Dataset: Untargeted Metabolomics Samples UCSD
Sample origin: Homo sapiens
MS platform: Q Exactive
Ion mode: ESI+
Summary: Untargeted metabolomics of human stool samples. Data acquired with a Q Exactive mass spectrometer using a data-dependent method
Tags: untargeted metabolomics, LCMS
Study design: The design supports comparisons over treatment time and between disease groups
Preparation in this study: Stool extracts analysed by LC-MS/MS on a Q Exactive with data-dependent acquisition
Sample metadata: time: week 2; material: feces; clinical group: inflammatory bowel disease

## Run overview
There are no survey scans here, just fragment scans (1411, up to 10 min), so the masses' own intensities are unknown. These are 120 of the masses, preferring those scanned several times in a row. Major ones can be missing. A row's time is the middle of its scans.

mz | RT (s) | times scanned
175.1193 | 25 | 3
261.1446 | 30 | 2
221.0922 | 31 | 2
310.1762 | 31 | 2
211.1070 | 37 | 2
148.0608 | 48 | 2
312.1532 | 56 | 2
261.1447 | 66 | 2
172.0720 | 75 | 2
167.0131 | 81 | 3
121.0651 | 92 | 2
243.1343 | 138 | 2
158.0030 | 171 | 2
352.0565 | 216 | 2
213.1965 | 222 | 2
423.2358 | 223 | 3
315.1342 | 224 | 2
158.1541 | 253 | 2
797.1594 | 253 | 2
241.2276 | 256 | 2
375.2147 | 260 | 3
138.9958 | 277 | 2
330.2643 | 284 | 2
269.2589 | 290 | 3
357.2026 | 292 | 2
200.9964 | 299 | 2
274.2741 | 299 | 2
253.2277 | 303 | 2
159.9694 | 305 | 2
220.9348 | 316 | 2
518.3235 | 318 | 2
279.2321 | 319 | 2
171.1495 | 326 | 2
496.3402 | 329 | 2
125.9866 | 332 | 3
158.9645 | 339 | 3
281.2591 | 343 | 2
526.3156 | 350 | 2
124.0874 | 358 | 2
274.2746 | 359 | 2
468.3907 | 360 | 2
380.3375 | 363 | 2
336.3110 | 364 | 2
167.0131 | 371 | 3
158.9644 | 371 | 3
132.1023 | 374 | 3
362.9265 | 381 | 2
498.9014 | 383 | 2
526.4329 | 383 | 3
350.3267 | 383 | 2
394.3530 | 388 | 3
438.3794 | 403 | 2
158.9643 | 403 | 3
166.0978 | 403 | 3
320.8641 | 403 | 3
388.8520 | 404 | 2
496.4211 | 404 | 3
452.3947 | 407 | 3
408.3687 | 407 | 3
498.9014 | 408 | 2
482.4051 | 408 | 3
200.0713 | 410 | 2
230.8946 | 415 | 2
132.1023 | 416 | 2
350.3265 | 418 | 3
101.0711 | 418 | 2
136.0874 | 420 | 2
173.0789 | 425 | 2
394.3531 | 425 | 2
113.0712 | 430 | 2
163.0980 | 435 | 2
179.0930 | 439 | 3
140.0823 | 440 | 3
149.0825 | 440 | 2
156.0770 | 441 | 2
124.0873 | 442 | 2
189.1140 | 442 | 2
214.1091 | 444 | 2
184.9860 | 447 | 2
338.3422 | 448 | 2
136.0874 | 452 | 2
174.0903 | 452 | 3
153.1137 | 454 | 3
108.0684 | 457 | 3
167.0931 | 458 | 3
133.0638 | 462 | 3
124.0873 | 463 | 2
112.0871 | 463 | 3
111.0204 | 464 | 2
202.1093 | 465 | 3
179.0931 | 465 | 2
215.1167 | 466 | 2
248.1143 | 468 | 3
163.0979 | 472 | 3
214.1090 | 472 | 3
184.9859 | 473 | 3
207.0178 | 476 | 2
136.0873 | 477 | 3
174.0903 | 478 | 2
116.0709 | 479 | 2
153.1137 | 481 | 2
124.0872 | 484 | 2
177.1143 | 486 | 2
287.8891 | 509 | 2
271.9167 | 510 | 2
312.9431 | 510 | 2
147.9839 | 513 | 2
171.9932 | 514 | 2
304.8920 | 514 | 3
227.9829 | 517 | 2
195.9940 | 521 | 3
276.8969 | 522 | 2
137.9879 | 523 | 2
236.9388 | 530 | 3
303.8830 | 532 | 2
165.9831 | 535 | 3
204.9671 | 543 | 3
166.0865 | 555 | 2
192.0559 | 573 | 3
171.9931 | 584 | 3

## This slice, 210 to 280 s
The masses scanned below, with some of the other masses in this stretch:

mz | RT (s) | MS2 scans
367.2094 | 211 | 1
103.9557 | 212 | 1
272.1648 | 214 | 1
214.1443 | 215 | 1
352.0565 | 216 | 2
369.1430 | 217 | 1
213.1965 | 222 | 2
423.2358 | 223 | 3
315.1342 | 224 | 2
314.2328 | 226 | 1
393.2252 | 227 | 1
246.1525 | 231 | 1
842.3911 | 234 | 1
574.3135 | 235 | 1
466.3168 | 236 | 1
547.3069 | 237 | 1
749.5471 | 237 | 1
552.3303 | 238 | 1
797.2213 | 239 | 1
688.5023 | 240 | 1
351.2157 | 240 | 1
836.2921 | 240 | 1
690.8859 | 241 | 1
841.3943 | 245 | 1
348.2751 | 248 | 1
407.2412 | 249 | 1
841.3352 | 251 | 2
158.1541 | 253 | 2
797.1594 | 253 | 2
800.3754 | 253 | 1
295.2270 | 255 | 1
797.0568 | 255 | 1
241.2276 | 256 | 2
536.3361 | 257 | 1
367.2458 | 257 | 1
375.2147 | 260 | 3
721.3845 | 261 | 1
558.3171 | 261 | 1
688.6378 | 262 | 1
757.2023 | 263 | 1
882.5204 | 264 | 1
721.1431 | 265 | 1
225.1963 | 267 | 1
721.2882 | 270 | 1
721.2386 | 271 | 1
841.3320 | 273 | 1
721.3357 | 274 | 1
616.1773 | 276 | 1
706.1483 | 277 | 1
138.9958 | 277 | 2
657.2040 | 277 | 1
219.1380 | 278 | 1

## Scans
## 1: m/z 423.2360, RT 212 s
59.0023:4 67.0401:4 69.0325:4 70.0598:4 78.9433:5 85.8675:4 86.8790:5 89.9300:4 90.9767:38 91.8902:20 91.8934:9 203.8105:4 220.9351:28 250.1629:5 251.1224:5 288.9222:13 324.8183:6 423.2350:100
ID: Ion formula probably C21H36NaO7+. Another ion of the same compound would help confirm this.

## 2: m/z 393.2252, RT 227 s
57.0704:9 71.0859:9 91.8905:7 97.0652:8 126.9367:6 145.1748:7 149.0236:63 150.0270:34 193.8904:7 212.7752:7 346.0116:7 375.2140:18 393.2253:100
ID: Ion C20H34NaO6+, likely [M+Na]+ of C20H34O6; structure open. Estimated probability 0.87.
Peak assignments:
  393.2253 C20H34NaO6+ precursor
  375.2140 C20H32NaO5+ (loss of H2O)
  149.0236 C8H5O3+
  97.0652 C6H9O+
  71.0859 C5H11+
  57.0704 C4H9+

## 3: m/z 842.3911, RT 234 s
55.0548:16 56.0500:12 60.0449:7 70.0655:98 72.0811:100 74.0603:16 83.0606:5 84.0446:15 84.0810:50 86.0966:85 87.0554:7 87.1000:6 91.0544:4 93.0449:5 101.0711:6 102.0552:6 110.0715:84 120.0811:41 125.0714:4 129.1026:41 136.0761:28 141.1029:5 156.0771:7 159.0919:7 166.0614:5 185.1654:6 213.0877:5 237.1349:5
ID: By mass alone: 159.0919 C10H11N2+, 156.0771 C6H10N3O2+, 141.1029 C7H13N2O+, 136.0761 C8H10NO+, 129.1026 C6H13N2O+, 120.0811 C8H10N+, 110.0715 C5H8N3+, 102.0552 C4H8NO2+, 101.0711 C4H9N2O+, 87.0554 C3H7N2O+, 86.0966 C5H12N+, 84.0810 C5H10N+, 84.0446 C4H6NO+, 83.0606 C4H7N2+, 74.0603 C3H8NO+, 72.0811 C4H10N+, 70.0655 C4H8N+, 60.0449 C2H6NO+, 56.0500 C3H6N+, 55.0548 C4H7+. Commonly read as 136.0761 (tyrosine immonium), 120.0811 (phenylalanine immonium), 110.0715 (histidine immonium), though other structures fit. Formula: undetermined. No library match.

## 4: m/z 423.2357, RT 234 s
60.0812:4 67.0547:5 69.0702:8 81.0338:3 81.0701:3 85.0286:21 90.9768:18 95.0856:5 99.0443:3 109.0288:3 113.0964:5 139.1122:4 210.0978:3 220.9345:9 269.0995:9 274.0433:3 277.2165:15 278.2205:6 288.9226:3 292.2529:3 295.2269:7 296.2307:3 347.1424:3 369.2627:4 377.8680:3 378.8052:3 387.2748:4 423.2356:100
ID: Ion formula probably C21H36NaO7+. Estimated probability 0.56.
Peak assignments:
  423.2356 C21H36NaO7+ precursor
  295.2269 C18H31O3+ (loss of C3H5NaO4)
  277.2165 C18H29O2+ (loss of C3H7NaO5)
  269.0995 C11H18NaO6+ (loss of C10H18O)
  139.1122 C9H15O+
  113.0964 C7H13O+
  109.0288 C6H5O2+
  99.0443 C5H7O2+
  95.0856 C7H11+
  85.0286 C4H5O2+
  81.0701 C6H9+
  81.0338 C5H5O+
  69.0702 C5H9+
  67.0547 C5H7+

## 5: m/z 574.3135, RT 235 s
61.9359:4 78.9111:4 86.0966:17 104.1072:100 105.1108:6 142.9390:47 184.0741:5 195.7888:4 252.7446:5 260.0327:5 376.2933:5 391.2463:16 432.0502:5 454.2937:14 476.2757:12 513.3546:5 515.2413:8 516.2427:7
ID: A weak lead: LPC 18:2;O2, C26H50NO9P, [M+Na]+. Another ion of the same compound would help confirm this. Estimated probability 0.75.
Peak assignments:
  476.2757 C21H44NNaO7P+ (loss of C5H6O2)
  454.2937 C21H45NO7P+ (loss of C5H5NaO2)
  391.2463 C21H36NaO5+ (loss of C5H14NO4P)
  104.1072 C5H14NO+
  86.0966 C5H12N+

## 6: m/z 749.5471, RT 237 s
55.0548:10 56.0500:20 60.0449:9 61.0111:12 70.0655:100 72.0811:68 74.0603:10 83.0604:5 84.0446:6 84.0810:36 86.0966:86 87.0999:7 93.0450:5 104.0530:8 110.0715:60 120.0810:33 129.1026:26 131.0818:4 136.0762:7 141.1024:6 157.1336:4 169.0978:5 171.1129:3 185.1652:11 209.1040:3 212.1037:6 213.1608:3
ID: By mass alone: 141.1024 C7H13N2O+, 136.0762 C8H10NO+, 129.1026 C6H13N2O+, 120.0810 C8H10N+, 110.0715 C5H8N3+, 93.0450 C5H5N2+, 86.0966 C5H12N+, 84.0810 C5H10N+, 84.0446 C4H6NO+, 74.0603 C3H8NO+, 72.0811 C4H10N+, 70.0655 C4H8N+, 60.0449 C2H6NO+, 56.0500 C3H6N+, 55.0548 C4H7+. Commonly read as 120.0810 (phenylalanine immonium), 110.0715 (histidine immonium), 86.0966 (leucine or isoleucine immonium), though other structures fit. Formula: undetermined. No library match.

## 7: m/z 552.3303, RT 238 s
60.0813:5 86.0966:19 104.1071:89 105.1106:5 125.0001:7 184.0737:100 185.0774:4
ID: Elutes with scan 5, and the two masses fit one molecule, C26H50NO9P, as [M+Na]+ there and [M+H]+ here. A weak lead: LPC 18:2;O2, C26H50NO9P, [M+H]+. Estimated probability 0.91.
Peak assignments:
  184.0737 C5H15NO4P+
  125.0001 C2H6O4P+
  104.1071 C5H14NO+
  86.0966 C5H12N+
  60.0813 C3H10N+

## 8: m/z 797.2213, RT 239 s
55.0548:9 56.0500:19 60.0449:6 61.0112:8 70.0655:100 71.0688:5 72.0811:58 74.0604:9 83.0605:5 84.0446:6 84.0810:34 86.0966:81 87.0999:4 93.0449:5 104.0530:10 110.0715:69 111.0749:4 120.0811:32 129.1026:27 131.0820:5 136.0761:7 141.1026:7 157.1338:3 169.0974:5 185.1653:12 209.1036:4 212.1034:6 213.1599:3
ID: By mass alone: 141.1026 C7H13N2O+, 136.0761 C8H10NO+, 129.1026 C6H13N2O+, 120.0811 C8H10N+, 110.0715 C5H8N3+, 93.0449 C5H5N2+, 86.0966 C5H12N+, 84.0810 C5H10N+, 84.0446 C4H6NO+, 74.0604 C3H8NO+, 72.0811 C4H10N+, 70.0655 C4H8N+, 60.0449 C2H6NO+, 56.0500 C3H6N+, 55.0548 C4H7+. Commonly read as 120.0811 (phenylalanine immonium), 110.0715 (histidine immonium), 86.0966 (leucine or isoleucine immonium), though other structures fit. Formula: undetermined. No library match.

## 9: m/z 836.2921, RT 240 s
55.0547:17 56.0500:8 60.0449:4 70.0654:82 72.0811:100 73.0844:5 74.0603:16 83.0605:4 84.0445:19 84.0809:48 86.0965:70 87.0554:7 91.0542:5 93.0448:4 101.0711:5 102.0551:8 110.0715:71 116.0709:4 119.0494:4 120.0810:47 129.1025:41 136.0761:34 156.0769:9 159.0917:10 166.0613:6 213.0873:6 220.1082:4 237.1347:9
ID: By mass alone: 159.0917 C10H11N2+, 156.0769 C6H10N3O2+, 136.0761 C8H10NO+, 129.1025 C6H13N2O+, 120.0810 C8H10N+, 110.0715 C5H8N3+, 102.0551 C4H8NO2+, 101.0711 C4H9N2O+, 91.0542 C7H7+, 87.0554 C3H7N2O+, 86.0965 C5H12N+, 84.0809 C5H10N+, 84.0445 C4H6NO+, 74.0603 C3H8NO+, 72.0811 C4H10N+, 70.0654 C4H8N+, 56.0500 C3H6N+, 55.0547 C4H7+. Commonly read as 136.0761 (tyrosine immonium), 120.0810 (phenylalanine immonium), 110.0715 (histidine immonium), though other structures fit. Formula: undetermined. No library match.

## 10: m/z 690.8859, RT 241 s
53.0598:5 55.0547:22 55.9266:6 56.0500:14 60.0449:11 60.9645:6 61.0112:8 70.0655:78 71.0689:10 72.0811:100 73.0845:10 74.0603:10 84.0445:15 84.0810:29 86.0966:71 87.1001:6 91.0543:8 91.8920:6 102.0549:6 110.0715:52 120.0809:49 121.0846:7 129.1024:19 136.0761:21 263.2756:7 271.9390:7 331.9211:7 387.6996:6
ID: By mass alone: 136.0761 C8H10NO+, 129.1024 C6H13N2O+, 120.0809 C8H10N+, 110.0715 C5H8N3+, 102.0549 C4H8NO2+, 91.0543 C7H7+, 86.0966 C5H12N+, 84.0810 C5H10N+, 84.0445 C4H6NO+, 74.0603 C3H8NO+, 72.0811 C4H10N+, 70.0655 C4H8N+, 60.0449 C2H6NO+, 56.0500 C3H6N+, 55.0547 C4H7+. Commonly read as 136.0761 (tyrosine immonium), 120.0809 (phenylalanine immonium), 110.0715 (histidine immonium), though other structures fit. Formula: undetermined. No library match.

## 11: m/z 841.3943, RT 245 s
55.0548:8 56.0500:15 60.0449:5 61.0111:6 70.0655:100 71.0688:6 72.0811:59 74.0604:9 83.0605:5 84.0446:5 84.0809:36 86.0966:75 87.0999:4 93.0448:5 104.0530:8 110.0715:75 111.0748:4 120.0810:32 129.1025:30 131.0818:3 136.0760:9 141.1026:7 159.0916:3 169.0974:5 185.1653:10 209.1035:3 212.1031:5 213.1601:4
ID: By mass alone: 141.1026 C7H13N2O+, 136.0760 C8H10NO+, 129.1025 C6H13N2O+, 120.0810 C8H10N+, 110.0715 C5H8N3+, 86.0966 C5H12N+, 84.0809 C5H10N+, 83.0605 C4H7N2+, 74.0604 C3H8NO+, 72.0811 C4H10N+, 70.0655 C4H8N+, 56.0500 C3H6N+, 55.0548 C4H7+. Commonly read as 120.0810 (phenylalanine immonium), 110.0715 (histidine immonium), 86.0966 (leucine or isoleucine immonium), though other structures fit. Formula: undetermined. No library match.

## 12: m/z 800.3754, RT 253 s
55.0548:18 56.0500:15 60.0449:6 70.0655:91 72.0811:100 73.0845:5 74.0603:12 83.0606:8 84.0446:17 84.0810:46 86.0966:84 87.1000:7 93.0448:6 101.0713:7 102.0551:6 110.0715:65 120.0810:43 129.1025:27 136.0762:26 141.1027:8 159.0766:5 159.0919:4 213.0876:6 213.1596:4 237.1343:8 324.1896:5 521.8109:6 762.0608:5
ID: By mass alone: 141.1027 C7H13N2O+, 136.0762 C8H10NO+, 129.1025 C6H13N2O+, 120.0810 C8H10N+, 110.0715 C5H8N3+, 102.0551 C4H8NO2+, 101.0713 C4H9N2O+, 93.0448 C5H5N2+, 86.0966 C5H12N+, 84.0810 C5H10N+, 84.0446 C4H6NO+, 83.0606 C4H7N2+, 74.0603 C3H8NO+, 72.0811 C4H10N+, 70.0655 C4H8N+, 60.0449 C2H6NO+, 56.0500 C3H6N+, 55.0548 C4H7+. Commonly read as 136.0762 (tyrosine immonium), 120.0810 (phenylalanine immonium), 110.0715 (histidine immonium), though other structures fit. Formula: undetermined. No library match.

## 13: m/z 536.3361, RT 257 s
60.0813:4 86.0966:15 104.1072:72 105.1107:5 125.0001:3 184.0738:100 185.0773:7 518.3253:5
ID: A weak lead: LPC 18:2;O, C26H50NO8P, [M+H]+. Estimated probability 0.95.
Peak assignments:
  518.3253 C26H49NO7P+ (loss of H2O)
  184.0738 C5H15NO4P+
  104.1072 C5H14NO+
  86.0966 C5H12N+
  60.0813 C3H10N+

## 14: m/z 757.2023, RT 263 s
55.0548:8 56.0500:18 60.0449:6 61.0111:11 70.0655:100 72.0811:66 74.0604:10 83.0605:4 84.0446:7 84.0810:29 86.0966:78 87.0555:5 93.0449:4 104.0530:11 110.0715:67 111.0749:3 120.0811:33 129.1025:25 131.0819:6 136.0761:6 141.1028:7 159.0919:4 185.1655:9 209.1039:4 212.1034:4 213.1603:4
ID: By mass alone: 141.1028 C7H13N2O+, 136.0761 C8H10NO+, 131.0819 C5H11N2O2+, 129.1025 C6H13N2O+, 120.0811 C8H10N+, 110.0715 C5H8N3+, 86.0966 C5H12N+, 84.0810 C5H10N+, 84.0446 C4H6NO+, 74.0604 C3H8NO+, 72.0811 C4H10N+, 70.0655 C4H8N+, 60.0449 C2H6NO+, 56.0500 C3H6N+, 55.0548 C4H7+. Commonly read as 120.0811 (phenylalanine immonium), 110.0715 (histidine immonium), 86.0966 (leucine or isoleucine immonium), though other structures fit. Formula: undetermined. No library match.

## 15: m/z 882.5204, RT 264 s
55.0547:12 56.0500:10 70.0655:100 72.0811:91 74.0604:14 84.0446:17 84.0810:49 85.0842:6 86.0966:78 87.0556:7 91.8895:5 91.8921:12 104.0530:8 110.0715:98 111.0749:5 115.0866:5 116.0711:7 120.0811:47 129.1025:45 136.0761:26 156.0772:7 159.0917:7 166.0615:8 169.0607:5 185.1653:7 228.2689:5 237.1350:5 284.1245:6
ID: By mass alone: 169.0607 C7H9N2O3+, 159.0917 C10H11N2+, 156.0772 C6H10N3O2+, 136.0761 C8H10NO+, 129.1025 C6H13N2O+, 120.0811 C8H10N+, 116.0711 C5H10NO2+, 110.0715 C5H8N3+, 87.0556 C3H7N2O+, 86.0966 C5H12N+, 84.0810 C5H10N+, 84.0446 C4H6NO+, 74.0604 C3H8NO+, 72.0811 C4H10N+, 70.0655 C4H8N+, 56.0500 C3H6N+, 55.0547 C4H7+. Commonly read as 136.0761 (tyrosine immonium), 120.0811 (phenylalanine immonium), 110.0715 (histidine immonium), though other structures fit. Formula: undetermined. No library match.

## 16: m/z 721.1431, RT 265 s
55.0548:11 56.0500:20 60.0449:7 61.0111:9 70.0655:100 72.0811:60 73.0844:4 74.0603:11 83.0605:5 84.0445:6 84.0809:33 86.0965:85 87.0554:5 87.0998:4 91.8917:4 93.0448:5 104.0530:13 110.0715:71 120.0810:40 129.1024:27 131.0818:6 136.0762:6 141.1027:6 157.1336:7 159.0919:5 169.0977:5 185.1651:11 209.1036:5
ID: By mass alone: 159.0919 C10H11N2+, 157.1336 C8H17N2O+, 141.1027 C7H13N2O+, 136.0762 C8H10NO+, 131.0818 C5H11N2O2+, 129.1024 C6H13N2O+, 120.0810 C8H10N+, 110.0715 C5H8N3+, 93.0448 C5H5N2+, 86.0965 C5H12N+, 84.0809 C5H10N+, 84.0445 C4H6NO+, 83.0605 C4H7N2+, 74.0603 C3H8NO+, 72.0811 C4H10N+, 70.0655 C4H8N+, 60.0449 C2H6NO+, 56.0500 C3H6N+, 55.0548 C4H7+. Commonly read as 120.0810 (phenylalanine immonium), 110.0715 (histidine immonium), 86.0965 (leucine or isoleucine immonium), though other structures fit. Formula: undetermined. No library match.

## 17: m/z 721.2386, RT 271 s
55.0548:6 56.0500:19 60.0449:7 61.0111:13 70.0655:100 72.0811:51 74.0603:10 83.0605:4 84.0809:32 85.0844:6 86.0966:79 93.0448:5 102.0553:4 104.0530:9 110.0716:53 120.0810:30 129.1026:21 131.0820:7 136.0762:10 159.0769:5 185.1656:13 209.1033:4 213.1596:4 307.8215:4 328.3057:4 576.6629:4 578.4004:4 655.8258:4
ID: By mass alone: 159.0769 C6H11N2O3+, 136.0762 C8H10NO+, 131.0820 C5H11N2O2+, 129.1026 C6H13N2O+, 120.0810 C8H10N+, 110.0716 C5H8N3+, 93.0448 C5H5N2+, 86.0966 C5H12N+, 84.0809 C5H10N+, 74.0603 C3H8NO+, 72.0811 C4H10N+, 70.0655 C4H8N+, 60.0449 C2H6NO+, 56.0500 C3H6N+, 55.0548 C4H7+. Commonly read as 120.0810 (phenylalanine immonium), 110.0716 (histidine immonium), 86.0966 (leucine or isoleucine immonium), though other structures fit. Formula: undetermined. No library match.

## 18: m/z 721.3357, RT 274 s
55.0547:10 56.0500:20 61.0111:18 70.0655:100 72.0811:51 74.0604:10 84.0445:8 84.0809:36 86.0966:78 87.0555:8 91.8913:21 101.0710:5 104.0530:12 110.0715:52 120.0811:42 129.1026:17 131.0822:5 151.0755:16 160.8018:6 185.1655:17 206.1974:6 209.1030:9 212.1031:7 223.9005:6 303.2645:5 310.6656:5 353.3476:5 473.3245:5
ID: By mass alone: 131.0822 C5H11N2O2+, 129.1026 C6H13N2O+, 120.0811 C8H10N+, 110.0715 C5H8N3+, 87.0555 C3H7N2O+, 86.0966 C5H12N+, 84.0809 C5H10N+, 84.0445 C4H6NO+, 74.0604 C3H8NO+, 72.0811 C4H10N+, 70.0655 C4H8N+, 56.0500 C3H6N+, 55.0547 C4H7+. Commonly read as 120.0811 (phenylalanine immonium), 110.0715 (histidine immonium), 86.0966 (leucine or isoleucine immonium), though other structures fit. Formula: undetermined. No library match.

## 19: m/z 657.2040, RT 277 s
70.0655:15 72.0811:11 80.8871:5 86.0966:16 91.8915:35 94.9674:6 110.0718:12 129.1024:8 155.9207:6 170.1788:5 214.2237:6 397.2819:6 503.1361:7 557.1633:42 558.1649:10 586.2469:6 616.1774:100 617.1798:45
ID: By mass alone: 129.1024 C6H13N2O+, 110.0718 C5H8N3+, 86.0966 C5H12N+, 72.0811 C4H10N+, 70.0655 C4H8N+. Commonly read as 86.0966 (leucine or isoleucine immonium), though other structures fit. Formula: undetermined. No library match.

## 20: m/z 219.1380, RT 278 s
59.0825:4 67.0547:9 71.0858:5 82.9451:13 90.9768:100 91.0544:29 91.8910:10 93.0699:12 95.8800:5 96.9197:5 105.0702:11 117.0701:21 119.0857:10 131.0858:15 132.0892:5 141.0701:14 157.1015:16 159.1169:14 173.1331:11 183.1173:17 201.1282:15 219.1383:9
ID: The ion is C14H19O2+. Estimated probability 0.97.
Peak assignments:
  219.1383 C14H19O2+ precursor
  201.1282 C14H17O+ (loss of H2O)
  183.1173 C14H15+ (loss of 2 H2O)
  173.1331 C13H17+ (loss of CH2O2)
  159.1169 C12H15+ (loss of C2H4O2)
  157.1015 C12H13+ (loss of C2H6O2)
  141.0701 C11H9+
  131.0858 C10H11+ (loss of C4H8O2)
  119.0857 C9H11+ (loss of C5H8O2)
  117.0701 C9H9+ (loss of C5H10O2)
  105.0702 C8H9+ (loss of C6H10O2)
  93.0699 C7H9+ (loss of C7H10O2)
  91.0544 C7H7+ (loss of C7H12O2)
  71.0858 C5H11+ (loss of C9H8O2)
  67.0547 C5H7+ (loss of C9H12O2)

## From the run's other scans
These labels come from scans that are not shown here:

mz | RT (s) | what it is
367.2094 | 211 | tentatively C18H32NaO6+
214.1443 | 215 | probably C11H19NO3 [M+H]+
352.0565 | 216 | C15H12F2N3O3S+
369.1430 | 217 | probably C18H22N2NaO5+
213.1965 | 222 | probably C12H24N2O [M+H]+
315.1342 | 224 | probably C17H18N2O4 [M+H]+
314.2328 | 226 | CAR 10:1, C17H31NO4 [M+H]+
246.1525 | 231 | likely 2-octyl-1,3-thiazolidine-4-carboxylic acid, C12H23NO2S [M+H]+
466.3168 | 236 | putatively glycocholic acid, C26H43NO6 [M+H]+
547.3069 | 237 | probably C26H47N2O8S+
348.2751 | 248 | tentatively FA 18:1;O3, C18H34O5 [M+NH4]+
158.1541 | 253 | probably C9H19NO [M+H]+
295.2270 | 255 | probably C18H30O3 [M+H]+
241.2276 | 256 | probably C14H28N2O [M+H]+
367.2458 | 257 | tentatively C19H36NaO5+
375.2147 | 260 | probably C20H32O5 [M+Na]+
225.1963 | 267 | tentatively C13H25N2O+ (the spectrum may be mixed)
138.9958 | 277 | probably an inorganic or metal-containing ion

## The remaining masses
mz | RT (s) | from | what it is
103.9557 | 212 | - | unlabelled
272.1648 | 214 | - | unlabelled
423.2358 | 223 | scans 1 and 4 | tentatively C21H36NaO7+
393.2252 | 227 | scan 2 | probably C20H34O6 [M+Na]+
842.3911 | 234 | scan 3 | unlabelled
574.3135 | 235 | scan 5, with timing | probably [M+Na]+ of the molecule that gives 552.3303 (tentatively LPC 18:2;O2)
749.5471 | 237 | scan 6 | unlabelled
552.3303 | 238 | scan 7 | tentatively LPC 18:2;O2, C26H50NO9P [M+H]+
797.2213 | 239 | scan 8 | unlabelled
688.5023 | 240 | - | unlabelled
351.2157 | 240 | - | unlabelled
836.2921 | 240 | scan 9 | unlabelled
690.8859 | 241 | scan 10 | unlabelled
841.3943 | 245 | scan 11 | unlabelled
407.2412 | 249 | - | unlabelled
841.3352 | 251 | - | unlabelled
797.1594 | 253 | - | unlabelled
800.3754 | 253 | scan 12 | unlabelled
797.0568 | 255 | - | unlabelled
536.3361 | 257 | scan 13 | tentatively LPC 18:2;O, C26H50NO8P [M+H]+
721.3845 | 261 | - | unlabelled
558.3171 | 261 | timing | probably [M+Na]+ of the molecule that gives 536.3361 (tentatively LPC 18:2;O)
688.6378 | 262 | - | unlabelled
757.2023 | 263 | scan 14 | unlabelled
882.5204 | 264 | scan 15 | unlabelled
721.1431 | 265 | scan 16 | unlabelled
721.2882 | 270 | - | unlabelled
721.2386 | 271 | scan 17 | unlabelled
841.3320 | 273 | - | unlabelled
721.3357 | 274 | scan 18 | unlabelled
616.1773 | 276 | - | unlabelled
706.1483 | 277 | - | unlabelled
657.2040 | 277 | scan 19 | unlabelled
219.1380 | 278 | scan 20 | C14H19O2+

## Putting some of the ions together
- At 238 s, 2 masses probably come from one molecule, tentatively LPC 18:2;O2 (C26H50NO9P): 552.3303 [M+H]+ and 574.3135 [M+Na]+.
- At 257 s, 2 masses probably come from one molecule, tentatively LPC 18:2;O (C26H50NO8P): 536.3361 [M+H]+ and 558.3171 [M+Na]+.